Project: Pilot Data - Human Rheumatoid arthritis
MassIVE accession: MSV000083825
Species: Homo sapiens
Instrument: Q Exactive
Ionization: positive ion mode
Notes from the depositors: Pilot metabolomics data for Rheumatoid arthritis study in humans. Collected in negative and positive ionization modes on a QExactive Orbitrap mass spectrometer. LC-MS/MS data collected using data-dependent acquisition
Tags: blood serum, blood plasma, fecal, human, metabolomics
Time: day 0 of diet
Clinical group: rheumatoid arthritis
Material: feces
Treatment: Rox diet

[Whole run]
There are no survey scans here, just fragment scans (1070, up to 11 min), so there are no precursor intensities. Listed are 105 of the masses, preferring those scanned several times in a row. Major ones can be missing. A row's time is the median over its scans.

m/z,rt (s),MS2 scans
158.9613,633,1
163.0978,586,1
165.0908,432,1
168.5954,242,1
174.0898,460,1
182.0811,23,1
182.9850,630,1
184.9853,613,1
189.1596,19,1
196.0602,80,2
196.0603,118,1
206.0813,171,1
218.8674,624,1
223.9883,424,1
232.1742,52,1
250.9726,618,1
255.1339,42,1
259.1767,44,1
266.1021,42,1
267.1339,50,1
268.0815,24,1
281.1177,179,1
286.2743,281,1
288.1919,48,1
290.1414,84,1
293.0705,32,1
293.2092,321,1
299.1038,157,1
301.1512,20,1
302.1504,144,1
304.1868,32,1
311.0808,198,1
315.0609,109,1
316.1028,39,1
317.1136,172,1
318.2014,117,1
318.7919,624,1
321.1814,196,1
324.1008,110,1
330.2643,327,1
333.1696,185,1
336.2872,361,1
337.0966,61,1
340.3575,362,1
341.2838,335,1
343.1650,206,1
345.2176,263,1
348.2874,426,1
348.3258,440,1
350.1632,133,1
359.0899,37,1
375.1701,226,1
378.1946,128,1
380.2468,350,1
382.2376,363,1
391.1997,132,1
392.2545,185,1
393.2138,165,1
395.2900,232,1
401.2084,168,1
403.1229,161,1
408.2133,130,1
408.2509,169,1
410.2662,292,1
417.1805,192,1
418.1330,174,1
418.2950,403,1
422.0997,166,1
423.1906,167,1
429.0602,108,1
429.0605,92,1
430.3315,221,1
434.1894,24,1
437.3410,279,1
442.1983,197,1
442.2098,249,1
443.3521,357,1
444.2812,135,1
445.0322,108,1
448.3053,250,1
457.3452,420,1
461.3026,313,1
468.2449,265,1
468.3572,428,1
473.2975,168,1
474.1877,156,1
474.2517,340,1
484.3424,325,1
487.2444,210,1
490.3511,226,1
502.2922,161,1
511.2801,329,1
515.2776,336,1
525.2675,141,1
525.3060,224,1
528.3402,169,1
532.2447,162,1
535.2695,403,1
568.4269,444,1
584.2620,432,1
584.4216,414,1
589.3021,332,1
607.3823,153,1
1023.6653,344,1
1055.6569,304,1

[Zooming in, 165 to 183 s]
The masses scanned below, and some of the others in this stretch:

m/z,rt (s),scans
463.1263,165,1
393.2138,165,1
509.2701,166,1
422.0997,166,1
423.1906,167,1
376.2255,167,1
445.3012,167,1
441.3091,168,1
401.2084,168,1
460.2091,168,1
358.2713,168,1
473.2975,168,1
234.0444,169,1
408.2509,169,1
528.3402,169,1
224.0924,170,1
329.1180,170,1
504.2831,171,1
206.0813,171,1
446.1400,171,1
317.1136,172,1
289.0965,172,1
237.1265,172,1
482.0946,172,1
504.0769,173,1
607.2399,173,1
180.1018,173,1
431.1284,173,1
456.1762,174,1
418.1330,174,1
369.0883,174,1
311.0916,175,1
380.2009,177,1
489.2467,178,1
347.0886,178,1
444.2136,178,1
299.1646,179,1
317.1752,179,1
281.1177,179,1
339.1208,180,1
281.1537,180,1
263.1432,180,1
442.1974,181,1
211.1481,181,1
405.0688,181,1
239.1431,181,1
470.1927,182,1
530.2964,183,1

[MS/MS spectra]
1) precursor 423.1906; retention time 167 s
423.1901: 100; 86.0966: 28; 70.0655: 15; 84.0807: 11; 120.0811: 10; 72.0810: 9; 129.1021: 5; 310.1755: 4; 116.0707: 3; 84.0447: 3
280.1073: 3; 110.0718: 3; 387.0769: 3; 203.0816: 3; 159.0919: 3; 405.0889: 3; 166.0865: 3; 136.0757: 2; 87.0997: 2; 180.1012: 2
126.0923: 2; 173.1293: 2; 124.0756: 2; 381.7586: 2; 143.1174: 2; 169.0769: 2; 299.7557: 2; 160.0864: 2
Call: C22H28N2NaO5+; most likely C22H28N2O5 as [M+Na]+. No structure assigned. This ion alone may not settle the call. (p = 0.71).
Assigned peaks:
  70.0655 = C4H8N+
  72.0810 = C4H10N+
  84.0447 = C4H6NO+
  84.0807 = C5H10N+
  86.0966 = C5H12N+
  116.0707 = C5H10NO2+
  120.0811 = C8H10N+
  124.0756 = C7H10NO+
  126.0923 = C7H12NO+
  129.1021 = C6H13N2O+
  136.0757 = C8H10NO+
  143.1174 = C7H15N2O+
  159.0919 = C10H11N2+
  166.0865 = C9H12NO2+
  169.0769 = C11H9N2+
  180.1012 = C10H14NO2+
  203.0816 = C11H11N2O2+
  280.1073 = C16H17NaO3+•
  423.1901 = precursor

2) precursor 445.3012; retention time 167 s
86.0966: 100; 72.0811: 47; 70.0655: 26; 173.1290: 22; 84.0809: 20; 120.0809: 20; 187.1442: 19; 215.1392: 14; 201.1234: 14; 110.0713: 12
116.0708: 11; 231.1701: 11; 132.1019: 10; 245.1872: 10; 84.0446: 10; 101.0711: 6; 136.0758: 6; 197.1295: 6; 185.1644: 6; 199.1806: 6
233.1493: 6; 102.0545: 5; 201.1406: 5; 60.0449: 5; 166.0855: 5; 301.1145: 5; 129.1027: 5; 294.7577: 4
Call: C21H41N4O6+; most likely C21H40N4O6 as [M+H]+. No structure assigned. (p = 0.94).
Assigned peaks:
  60.0449 = C2H6NO+
  70.0655 = C4H8N+
  72.0811 = C4H10N+
  84.0446 = C4H6NO+
  84.0809 = C5H10N+
  86.0966 = C5H12N+
  101.0711 = C4H9N2O+
  102.0545 = C4H8NO2+
  110.0713 = C5H8N3+
  116.0708 = C5H10NO2+
  120.0809 = C8H10N+
  129.1027 = C6H13N2O+
  132.1019 = C6H14NO2+
  136.0758 = C8H10NO+
  166.0855 = C9H12NO2+
  173.1290 = C8H17N2O2+
  185.1644 = C10H21N2O+
  187.1442 = C9H19N2O2+
  199.1806 = C11H23N2O+
  201.1234 = C9H17N2O3+
  215.1392 = C10H19N2O3+
  231.1701 = C11H23N2O3+
  233.1493 = C10H21N2O4+

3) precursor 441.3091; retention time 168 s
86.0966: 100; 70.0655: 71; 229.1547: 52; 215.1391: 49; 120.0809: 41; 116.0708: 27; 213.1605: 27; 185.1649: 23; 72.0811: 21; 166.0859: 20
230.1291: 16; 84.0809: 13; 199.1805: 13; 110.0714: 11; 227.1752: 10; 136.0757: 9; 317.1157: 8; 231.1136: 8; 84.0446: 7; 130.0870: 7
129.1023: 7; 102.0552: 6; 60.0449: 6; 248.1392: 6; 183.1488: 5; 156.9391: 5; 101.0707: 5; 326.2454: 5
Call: C22H41N4O5+; most likely C22H40N4O5 as [M+H]+. No structure assigned. (p = 0.96). Likely class: Polypeptides.
Assigned peaks:
  60.0449 = C2H6NO+
  70.0655 = C4H8N+
  72.0811 = C4H10N+
  84.0446 = C4H6NO+
  84.0809 = C5H10N+
  86.0966 = C5H12N+
  101.0707 = C4H9N2O+
  102.0552 = C4H8NO2+
  110.0714 = C5H8N3+
  116.0708 = C5H10NO2+
  120.0809 = C8H10N+
  129.1023 = C6H13N2O+
  130.0870 = C6H12NO2+
  136.0757 = C8H10NO+
  166.0859 = C9H12NO2+
  183.1488 = C10H19N2O+
  185.1649 = C10H21N2O+
  199.1805 = C11H23N2O+
  213.1605 = C11H21N2O2+
  215.1391 = C10H19N2O3+
  227.1752 = C12H23N2O2+
  229.1547 = C11H21N2O3+
  230.1291 = C13H16N3O+
  231.1136 = C13H15N2O2+

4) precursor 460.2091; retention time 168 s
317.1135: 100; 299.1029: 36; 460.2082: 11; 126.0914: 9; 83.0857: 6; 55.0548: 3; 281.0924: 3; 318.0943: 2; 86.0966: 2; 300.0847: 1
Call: By mass alone: 126.0914 C7H12NO+, 83.0857 C6H11+. Formula: undetermined. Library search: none.

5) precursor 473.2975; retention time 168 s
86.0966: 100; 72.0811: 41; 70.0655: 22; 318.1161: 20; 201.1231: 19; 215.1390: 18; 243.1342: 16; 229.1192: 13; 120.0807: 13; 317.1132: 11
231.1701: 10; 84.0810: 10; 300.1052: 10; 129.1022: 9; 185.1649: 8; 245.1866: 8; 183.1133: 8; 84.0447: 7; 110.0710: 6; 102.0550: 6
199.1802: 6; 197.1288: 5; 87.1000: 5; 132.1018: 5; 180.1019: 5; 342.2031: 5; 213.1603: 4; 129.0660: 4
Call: C22H41N4O7+; most likely C22H40N4O7 as [M+H]+. No structure assigned. (p = 0.97).
Assigned peaks:
  70.0655 = C4H8N+
  72.0811 = C4H10N+
  84.0447 = C4H6NO+
  84.0810 = C5H10N+
  86.0966 = C5H12N+
  102.0550 = C4H8NO2+
  110.0710 = C5H8N3+
  120.0807 = C8H10N+
  129.0660 = C5H9N2O2+
  129.1022 = C6H13N2O+
  132.1018 = C6H14NO2+
  180.1019 = C10H14NO2+
  183.1133 = C9H15N2O2+
  185.1649 = C10H21N2O+
  197.1288 = C10H17N2O2+
  199.1802 = C11H23N2O+
  201.1231 = C9H17N2O3+
  213.1603 = C11H21N2O2+
  215.1390 = C10H19N2O3+
  229.1192 = C10H17N2O4+
  231.1701 = C11H23N2O3+
  243.1342 = C11H19N2O4+
  245.1866 = C12H25N2O3+
  318.1161 = C11H18N4O7+•
  342.2031 = C16H28N3O5+

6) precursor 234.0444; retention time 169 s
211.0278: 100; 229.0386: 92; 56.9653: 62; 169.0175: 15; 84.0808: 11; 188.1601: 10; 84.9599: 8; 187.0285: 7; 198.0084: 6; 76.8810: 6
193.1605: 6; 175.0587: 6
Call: Likely calcium adduct ion: CaC10H12NO3+. (p = 0.85)

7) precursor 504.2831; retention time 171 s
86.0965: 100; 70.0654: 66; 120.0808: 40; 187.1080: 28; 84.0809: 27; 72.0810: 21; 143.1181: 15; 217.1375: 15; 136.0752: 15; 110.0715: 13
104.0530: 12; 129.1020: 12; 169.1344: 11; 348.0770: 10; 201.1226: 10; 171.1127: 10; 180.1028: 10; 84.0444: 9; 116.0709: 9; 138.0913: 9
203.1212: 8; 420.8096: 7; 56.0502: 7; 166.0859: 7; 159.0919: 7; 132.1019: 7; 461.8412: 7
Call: By mass alone: 171.1127 C8H15N2O2+, 159.0919 C10H11N2+, 143.1181 C7H15N2O+, 138.0913 C8H12NO+, 132.1019 C6H14NO2+, 129.1020 C6H13N2O+, 120.0808 C8H10N+, 116.0709 C5H10NO2+, 110.0715 C5H8N3+, 86.0965 C5H12N+, 84.0809 C5H10N+, 84.0444 C4H6NO+, 72.0810 C4H10N+, 70.0654 C4H8N+. Often a marker: 120.0808 (phenylalanine immonium), 86.0965 (leucine or isoleucine immonium), 84.0809 (lysine or pipecolate immonium); isomers are possible. Formula: undetermined. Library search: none.

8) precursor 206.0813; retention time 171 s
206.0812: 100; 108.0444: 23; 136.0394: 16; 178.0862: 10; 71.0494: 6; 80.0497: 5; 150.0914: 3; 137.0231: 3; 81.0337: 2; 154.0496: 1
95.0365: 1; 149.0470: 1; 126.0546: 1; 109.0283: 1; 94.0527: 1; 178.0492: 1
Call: Composition C11H12NO3+; not identified further. (p = 1.00).
Assigned peaks:
  71.0494 = C4H7O+
  80.0497 = C5H6N+
  81.0337 = C5H5O+
  108.0444 = C6H6NO+
  126.0546 = C6H8NO2+
  136.0394 = C7H6NO2+
  137.0231 = C7H5O3+
  150.0914 = C9H12NO+
  154.0496 = C7H8NO3+
  178.0862 = C10H12NO2+
  206.0812 = precursor

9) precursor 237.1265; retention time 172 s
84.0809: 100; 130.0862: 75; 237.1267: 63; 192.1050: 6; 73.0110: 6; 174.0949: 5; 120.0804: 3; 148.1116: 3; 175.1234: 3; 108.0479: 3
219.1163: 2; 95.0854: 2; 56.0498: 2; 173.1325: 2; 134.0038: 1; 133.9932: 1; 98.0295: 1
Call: C9H21N2O3S+; most likely C9H20N2O3S as [M+H]+. No structure assigned. (p = 0.72). Likely class: Carboxylic acids and derivatives.
Assigned peaks:
  73.0110 = C3H5S+
  84.0809 = C5H10N+
  130.0862 = C6H12NO2+
  174.0949 = C8H16NOS+
  192.1050 = C8H18NO2S+
  237.1267 = precursor
Structure candidates for C9H20N2O3S [M+H]+, most likely first:
  NC(CCCCNCC(O)CS)C(=O)O (in silico), p=0.14
  NCCCCC(NCC(O)CS)C(=O)O (in silico), p=0.03
  something else, p=0.83

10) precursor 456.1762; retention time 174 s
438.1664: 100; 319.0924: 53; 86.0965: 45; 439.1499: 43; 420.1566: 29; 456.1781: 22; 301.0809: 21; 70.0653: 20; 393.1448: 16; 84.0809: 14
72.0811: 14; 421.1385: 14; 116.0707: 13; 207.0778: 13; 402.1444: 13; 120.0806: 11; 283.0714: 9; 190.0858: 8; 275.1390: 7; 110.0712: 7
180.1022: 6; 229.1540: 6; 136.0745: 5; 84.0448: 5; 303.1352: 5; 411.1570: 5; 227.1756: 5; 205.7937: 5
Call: Composition C23H26N3O7+; not identified further. (p = 0.99).
Assigned peaks:
  70.0653 = C4H8N+
  72.0811 = C4H10N+
  84.0448 = C4H6NO+
  84.0809 = C5H10N+
  86.0965 = C5H12N+
  110.0712 = C5H8N3+
  116.0707 = C5H10NO2+
  120.0806 = C8H10N+
  180.1022 = C10H14NO2+
  190.0858 = C11H12NO2+
  275.1390 = C15H19N2O3+
  283.0714 = C15H11N2O4+
  301.0809 = C15H13N2O5+
  319.0924 = C15H15N2O6+
  393.1448 = C22H21N2O5+
  402.1444 = C23H20N3O4+
  420.1566 = C23H22N3O5+
  421.1385 = C23H21N2O6+
  438.1664 = C23H24N3O6+
  439.1499 = C23H23N2O7+
  456.1781 = precursor
Structure candidates for C23H25N3O7 [M+H]+, most likely first:
  CN(C)c1ccc(O)c2c(O)c3c(cc12)CC1C(N(C)C)C(=O)C(C(N)=O)=C(O)C1(O)C3=O, p=0.12
  NC(=O)C1=C(O)C2(O)C(=O)C3=C(O)c4c(O)ccc(N5CCCC5)c4CC3CC2C(N)C1=O, p=0.07
  something else, p=0.81

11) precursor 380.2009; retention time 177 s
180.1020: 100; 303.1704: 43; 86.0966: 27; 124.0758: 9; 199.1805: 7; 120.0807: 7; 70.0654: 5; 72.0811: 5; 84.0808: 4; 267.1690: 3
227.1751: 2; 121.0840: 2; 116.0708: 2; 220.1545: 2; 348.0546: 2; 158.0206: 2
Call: By mass alone: 124.0758 C7H10NO+, 120.0807 C8H10N+, 86.0966 C5H12N+. Often a marker: 86.0966 (leucine or isoleucine immonium); isomers are possible. Formula candidates: C19H30N3O3S+, score 0.10. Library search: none.

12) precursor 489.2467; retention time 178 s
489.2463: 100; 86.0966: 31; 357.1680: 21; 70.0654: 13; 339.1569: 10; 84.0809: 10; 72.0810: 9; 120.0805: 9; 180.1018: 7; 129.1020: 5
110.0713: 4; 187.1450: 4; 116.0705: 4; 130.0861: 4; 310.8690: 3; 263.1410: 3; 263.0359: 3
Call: By mass alone: 130.0861 C6H12NO2+, 129.1020 C6H13N2O+, 120.0805 C8H10N+, 116.0705 C5H10NO2+, 110.0713 C5H8N3+, 86.0966 C5H12N+, 84.0809 C5H10N+, 72.0810 C4H10N+, 70.0654 C4H8N+. Often a marker: 120.0805 (phenylalanine immonium), 86.0966 (leucine or isoleucine immonium), 84.0809 (lysine or pipecolate immonium); isomers are possible. Formula: undetermined. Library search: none.

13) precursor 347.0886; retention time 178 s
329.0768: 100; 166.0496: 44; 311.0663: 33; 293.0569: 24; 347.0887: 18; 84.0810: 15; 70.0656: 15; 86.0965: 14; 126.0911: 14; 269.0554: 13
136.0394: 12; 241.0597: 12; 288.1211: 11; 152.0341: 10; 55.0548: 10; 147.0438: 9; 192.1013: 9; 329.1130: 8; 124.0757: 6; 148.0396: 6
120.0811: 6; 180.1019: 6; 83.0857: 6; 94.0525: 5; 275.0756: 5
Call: Precursor loses 3 H2O to 293.0569. By mass alone: 126.0911 C7H12NO+, 124.0757 C7H10NO+, 120.0811 C8H10N+, 86.0965 C5H12N+, 84.0810 C5H10N+, 83.0857 C6H11+, 70.0656 C4H8N+, 55.0548 C4H7+. Often a marker: 84.0810 (lysine or pipecolate immonium); isomers are possible. Formula: undetermined. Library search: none.

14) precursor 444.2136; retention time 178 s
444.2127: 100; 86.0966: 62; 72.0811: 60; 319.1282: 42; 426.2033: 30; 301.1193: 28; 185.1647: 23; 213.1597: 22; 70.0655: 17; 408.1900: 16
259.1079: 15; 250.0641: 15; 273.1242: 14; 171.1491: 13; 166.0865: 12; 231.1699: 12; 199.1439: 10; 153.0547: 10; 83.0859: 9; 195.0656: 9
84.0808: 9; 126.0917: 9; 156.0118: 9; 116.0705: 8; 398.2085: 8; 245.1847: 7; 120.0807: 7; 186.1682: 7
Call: Precursor loses H2O to 426.2033, CH2O2 to 398.2085. By mass alone: 171.1491 C9H19N2O+, 166.0865 C9H12NO2+, 153.0547 C8H9O3+, 126.0917 C7H12NO+, 120.0807 C8H10N+, 116.0705 C5H10NO2+, 86.0966 C5H12N+, 84.0808 C5H10N+, 83.0859 C6H11+, 72.0811 C4H10N+, 70.0655 C4H8N+. Often a marker: 86.0966 (leucine or isoleucine immonium), 70.0655 (proline immonium); isomers are possible. Formula candidates: C23H30N3O6+, score 0.43. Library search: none.

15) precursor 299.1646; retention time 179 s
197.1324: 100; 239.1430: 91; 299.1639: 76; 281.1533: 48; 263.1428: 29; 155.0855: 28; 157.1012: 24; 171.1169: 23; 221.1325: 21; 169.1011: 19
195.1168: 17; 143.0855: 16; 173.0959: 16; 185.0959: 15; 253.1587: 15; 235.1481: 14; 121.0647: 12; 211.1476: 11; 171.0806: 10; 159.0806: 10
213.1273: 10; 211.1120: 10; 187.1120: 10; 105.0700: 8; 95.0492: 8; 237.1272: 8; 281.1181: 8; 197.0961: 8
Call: Composition C19H23O3+; not identified further. (p = 1.00).
Assigned peaks:
  95.0492 = C6H7O+
  105.0700 = C8H9+
  121.0647 = C8H9O+
  143.0855 = C11H11+
  155.0855 = C12H11+
  157.1012 = C12H13+
  159.0806 = C11H11O+
  169.1011 = C13H13+
  171.0806 = C12H11O+
  171.1169 = C13H15+
  173.0959 = C12H13O+
  185.0959 = C13H13O+
  187.1120 = C13H15O+
  195.1168 = C15H15+
  197.0961 = C14H13O+
  197.1324 = C15H17+
  211.1120 = C15H15O+
  211.1476 = C16H19+
  213.1273 = C15H17O+
  221.1325 = C17H17+
  235.1481 = C18H19+
  237.1272 = C17H17O+
  239.1430 = C17H19O+
  253.1587 = C18H21O+
  263.1428 = C19H19O+
  281.1533 = C19H21O2+
  299.1639 = precursor

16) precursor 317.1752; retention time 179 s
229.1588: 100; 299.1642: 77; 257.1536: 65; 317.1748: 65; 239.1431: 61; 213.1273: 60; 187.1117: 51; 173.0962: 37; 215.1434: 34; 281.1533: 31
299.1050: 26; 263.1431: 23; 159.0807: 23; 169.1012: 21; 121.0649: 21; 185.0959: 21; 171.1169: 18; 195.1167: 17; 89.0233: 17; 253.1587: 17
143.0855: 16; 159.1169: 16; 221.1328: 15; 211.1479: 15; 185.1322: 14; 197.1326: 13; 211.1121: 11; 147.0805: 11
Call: Composition C19H25O4+; not identified further. (p = 0.99).
Assigned peaks:
  89.0233 = C3H5O3+
  121.0649 = C8H9O+
  143.0855 = C11H11+
  147.0805 = C10H11O+
  159.0807 = C11H11O+
  159.1169 = C12H15+
  169.1012 = C13H13+
  171.1169 = C13H15+
  173.0962 = C12H13O+
  185.0959 = C13H13O+
  185.1322 = C14H17+
  187.1117 = C13H15O+
  195.1167 = C15H15+
  197.1326 = C15H17+
  211.1121 = C15H15O+
  211.1479 = C16H19+
  213.1273 = C15H17O+
  215.1434 = C15H19O+
  221.1328 = C17H17+
  229.1588 = C16H21O+
  239.1431 = C17H19O+
  253.1587 = C18H21O+
  257.1536 = C17H21O2+
  263.1431 = C19H19O+
  281.1533 = C19H21O2+
  299.1642 = C19H23O3+
  317.1748 = precursor

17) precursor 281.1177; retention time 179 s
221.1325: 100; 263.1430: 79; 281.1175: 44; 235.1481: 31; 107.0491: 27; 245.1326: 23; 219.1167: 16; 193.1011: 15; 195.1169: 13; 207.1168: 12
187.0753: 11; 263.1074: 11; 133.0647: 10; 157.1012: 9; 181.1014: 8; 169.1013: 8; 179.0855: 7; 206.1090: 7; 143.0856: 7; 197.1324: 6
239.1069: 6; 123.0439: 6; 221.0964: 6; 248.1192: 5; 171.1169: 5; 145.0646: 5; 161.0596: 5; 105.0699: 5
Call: Best ion formula, uncertain: C18H17O3+. A better scan would help confirm this. (p = 0.76).
Assigned peaks:
  105.0699 = C8H9+
  107.0491 = C7H7O+
  123.0439 = C7H7O2+
  133.0647 = C9H9O+
  143.0856 = C11H11+
  145.0646 = C10H9O+
  157.1012 = C12H13+
  161.0596 = C10H9O2+
  169.1013 = C13H13+
  179.0855 = C14H11+
  181.1014 = C14H13+
  187.0753 = C12H11O2+
  193.1011 = C15H13+
  195.1169 = C15H15+
  197.1324 = C15H17+
  207.1168 = C16H15+
  219.1167 = C17H15+
  221.0964 = C16H13O+
  239.1069 = C16H15O2+
  263.1074 = C18H15O2+
  281.1175 = precursor
Structure candidates, most likely first:
  Enterolactone, O=C1OCC(Cc2cccc(O)c2)C1Cc1cccc(O)c1 as [M+H-H2O]+, p=0.17
  O=CC(=Cc1ccc(O)cc1)CC=Cc1ccc(O)cc1 as [M+H]+, p=0.07
  something else, p=0.76

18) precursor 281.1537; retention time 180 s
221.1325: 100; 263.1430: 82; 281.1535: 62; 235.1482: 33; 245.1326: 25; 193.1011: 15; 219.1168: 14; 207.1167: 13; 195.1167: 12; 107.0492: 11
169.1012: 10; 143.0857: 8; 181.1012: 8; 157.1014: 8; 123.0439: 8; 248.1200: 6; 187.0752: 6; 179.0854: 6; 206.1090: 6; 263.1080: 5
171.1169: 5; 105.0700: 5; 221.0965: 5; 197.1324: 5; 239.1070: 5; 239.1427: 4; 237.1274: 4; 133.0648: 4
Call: Composition C19H21O2+; not identified further. (p = 1.00).
Assigned peaks:
  105.0700 = C8H9+
  107.0492 = C7H7O+
  123.0439 = C7H7O2+
  133.0648 = C9H9O+
  143.0857 = C11H11+
  157.1014 = C12H13+
  169.1012 = C13H13+
  171.1169 = C13H15+
  179.0854 = C14H11+
  181.1012 = C14H13+
  187.0752 = C12H11O2+
  193.1011 = C15H13+
  195.1167 = C15H15+
  197.1324 = C15H17+
  207.1167 = C16H15+
  219.1168 = C17H15+
  221.0965 = C16H13O+
  221.1325 = C17H17+
  235.1482 = C18H19+
  237.1274 = C17H17O+
  239.1070 = C16H15O2+
  239.1427 = C17H19O+
  245.1326 = C19H17+
  263.1430 = C19H19O+
  281.1535 = precursor

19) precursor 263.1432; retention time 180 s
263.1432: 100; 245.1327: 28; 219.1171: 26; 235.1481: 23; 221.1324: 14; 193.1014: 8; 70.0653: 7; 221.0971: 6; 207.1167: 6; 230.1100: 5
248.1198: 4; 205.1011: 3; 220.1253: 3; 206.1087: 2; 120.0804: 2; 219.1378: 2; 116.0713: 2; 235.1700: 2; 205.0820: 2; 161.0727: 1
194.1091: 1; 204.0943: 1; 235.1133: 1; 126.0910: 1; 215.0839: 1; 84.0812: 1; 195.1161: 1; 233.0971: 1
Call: Precursor ion composition C19H19O+; no structure assigned.
Assigned peaks:
  193.1014 = C15H13+
  205.1011 = C16H13+
  207.1167 = C16H15+
  219.1171 = C17H15+
  221.0971 = C16H13O+
  221.1324 = C17H17+
  230.1100 = C18H14+•
  235.1481 = C18H19+
  245.1327 = C19H17+
  248.1198 = C18H16O+•
  263.1432 = precursor

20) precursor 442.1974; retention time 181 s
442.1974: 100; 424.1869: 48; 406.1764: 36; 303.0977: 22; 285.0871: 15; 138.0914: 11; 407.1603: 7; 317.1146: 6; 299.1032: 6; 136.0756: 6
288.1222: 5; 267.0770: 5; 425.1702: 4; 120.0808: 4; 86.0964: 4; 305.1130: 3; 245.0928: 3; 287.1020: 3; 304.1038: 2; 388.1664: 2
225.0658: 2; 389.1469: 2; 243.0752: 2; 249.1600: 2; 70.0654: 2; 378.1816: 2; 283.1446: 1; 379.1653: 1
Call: C23H28N3O6+; most likely C23H27N3O6 as [M+H]+. No structure assigned. (p = 0.84).
Assigned peaks:
  86.0964 = C5H12N+
  120.0808 = C8H10N+
  136.0756 = C8H10NO+
  138.0914 = C8H12NO+
  225.0658 = C13H9N2O2+
  245.0928 = C13H13N2O3+
  267.0770 = C15H11N2O3+
  285.0871 = C15H13N2O4+
  287.1020 = C15H15N2O4+
  288.1222 = C16H18NO4+
  299.1032 = C16H15N2O4+
  303.0977 = C15H15N2O5+
  305.1130 = C15H17N2O5+
  388.1664 = C23H22N3O3+
  406.1764 = C23H24N3O4+
  407.1603 = C23H23N2O5+
  424.1869 = C23H26N3O5+
  425.1702 = C23H25N2O6+
  442.1974 = precursor

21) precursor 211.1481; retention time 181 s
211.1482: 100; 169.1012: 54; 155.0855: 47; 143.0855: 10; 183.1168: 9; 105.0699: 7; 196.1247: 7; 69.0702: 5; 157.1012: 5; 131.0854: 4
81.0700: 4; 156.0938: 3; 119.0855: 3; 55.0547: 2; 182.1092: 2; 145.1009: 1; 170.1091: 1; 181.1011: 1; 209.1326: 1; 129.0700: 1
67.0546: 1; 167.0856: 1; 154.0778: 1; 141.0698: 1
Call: Composition C16H19+; not identified further. (p = 0.99).
Assigned peaks:
  69.0702 = C5H9+
  81.0700 = C6H9+
  105.0699 = C8H9+
  119.0855 = C9H11+
  131.0854 = C10H11+
  143.0855 = C11H11+
  155.0855 = C12H11+
  157.1012 = C12H13+
  169.1012 = C13H13+
  183.1168 = C14H15+
  196.1247 = C15H16+•
  211.1482 = precursor

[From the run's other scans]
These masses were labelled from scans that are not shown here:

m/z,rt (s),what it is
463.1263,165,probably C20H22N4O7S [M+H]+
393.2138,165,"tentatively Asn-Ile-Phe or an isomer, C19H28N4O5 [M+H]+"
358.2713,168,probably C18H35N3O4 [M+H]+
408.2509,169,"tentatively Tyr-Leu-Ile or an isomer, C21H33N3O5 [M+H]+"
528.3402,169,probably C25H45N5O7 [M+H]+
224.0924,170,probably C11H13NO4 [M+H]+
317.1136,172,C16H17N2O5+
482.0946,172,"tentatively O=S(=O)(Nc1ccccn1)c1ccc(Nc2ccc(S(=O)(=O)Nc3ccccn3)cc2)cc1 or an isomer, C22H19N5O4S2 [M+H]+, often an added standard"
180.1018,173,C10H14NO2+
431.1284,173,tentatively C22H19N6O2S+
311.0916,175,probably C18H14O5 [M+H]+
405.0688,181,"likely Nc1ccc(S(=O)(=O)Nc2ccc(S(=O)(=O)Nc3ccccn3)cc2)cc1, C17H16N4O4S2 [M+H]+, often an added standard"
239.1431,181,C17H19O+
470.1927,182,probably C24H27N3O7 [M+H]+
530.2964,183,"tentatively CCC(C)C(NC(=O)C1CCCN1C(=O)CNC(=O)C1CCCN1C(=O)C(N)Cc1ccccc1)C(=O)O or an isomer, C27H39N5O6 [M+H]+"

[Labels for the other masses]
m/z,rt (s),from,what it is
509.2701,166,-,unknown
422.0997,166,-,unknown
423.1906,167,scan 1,probably C22H28N2O5 [M+Na]+
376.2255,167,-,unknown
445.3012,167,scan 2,probably C21H40N4O6 [M+H]+
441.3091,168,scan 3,probably C22H40N4O5 [M+H]+
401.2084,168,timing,probably [M+H]+ of the molecule that gives 423.1906 (C22H28N2O5)
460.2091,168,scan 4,unknown
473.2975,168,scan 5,probably C22H40N4O7 [M+H]+
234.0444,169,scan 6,probably a calcium adduct ion
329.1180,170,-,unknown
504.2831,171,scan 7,unknown
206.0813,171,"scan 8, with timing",probably [M+H-H2O]+ of the molecule that gives 224.0924 (C11H13NO4)
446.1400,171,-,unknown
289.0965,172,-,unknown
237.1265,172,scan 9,probably C9H20N2O3S [M+H]+
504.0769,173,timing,"probably [M+Na]+ of the molecule that gives 482.0946 (C22H19N5O4S2), often an added standard"
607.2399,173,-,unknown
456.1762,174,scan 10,C23H26N3O7+
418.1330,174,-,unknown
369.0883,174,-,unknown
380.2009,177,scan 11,unknown
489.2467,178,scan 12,unknown
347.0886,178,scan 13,unknown
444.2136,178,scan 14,unknown
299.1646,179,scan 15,C19H23O3+
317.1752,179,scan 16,C19H25O4+
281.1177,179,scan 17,tentatively C18H17O3+
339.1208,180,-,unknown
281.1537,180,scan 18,C19H21O2+
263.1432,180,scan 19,C19H19O+
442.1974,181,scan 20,probably C23H27N3O6 [M+H]+
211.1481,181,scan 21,C16H19+

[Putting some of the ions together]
- At 167 s, 2 masses probably come from one molecule, C22H28N2O5: 423.1906 [M+Na]+ and 401.2084 [M+H]+.
- At 170 s, 2 masses probably come from one molecule, C11H13NO4: 224.0924 [M+H]+ and 206.0813 [M+H-H2O]+.
- At 172 s, 2 masses probably come from one molecule, tentatively O=S(=O)(Nc1ccccn1)c1ccc(Nc2ccc(S(=O)(=O)Nc3ccccn3)cc2)cc1 or an isomer (C22H19N5O4S2), often an added standard: 482.0946 [M+H]+ and 504.0769 [M+Na]+.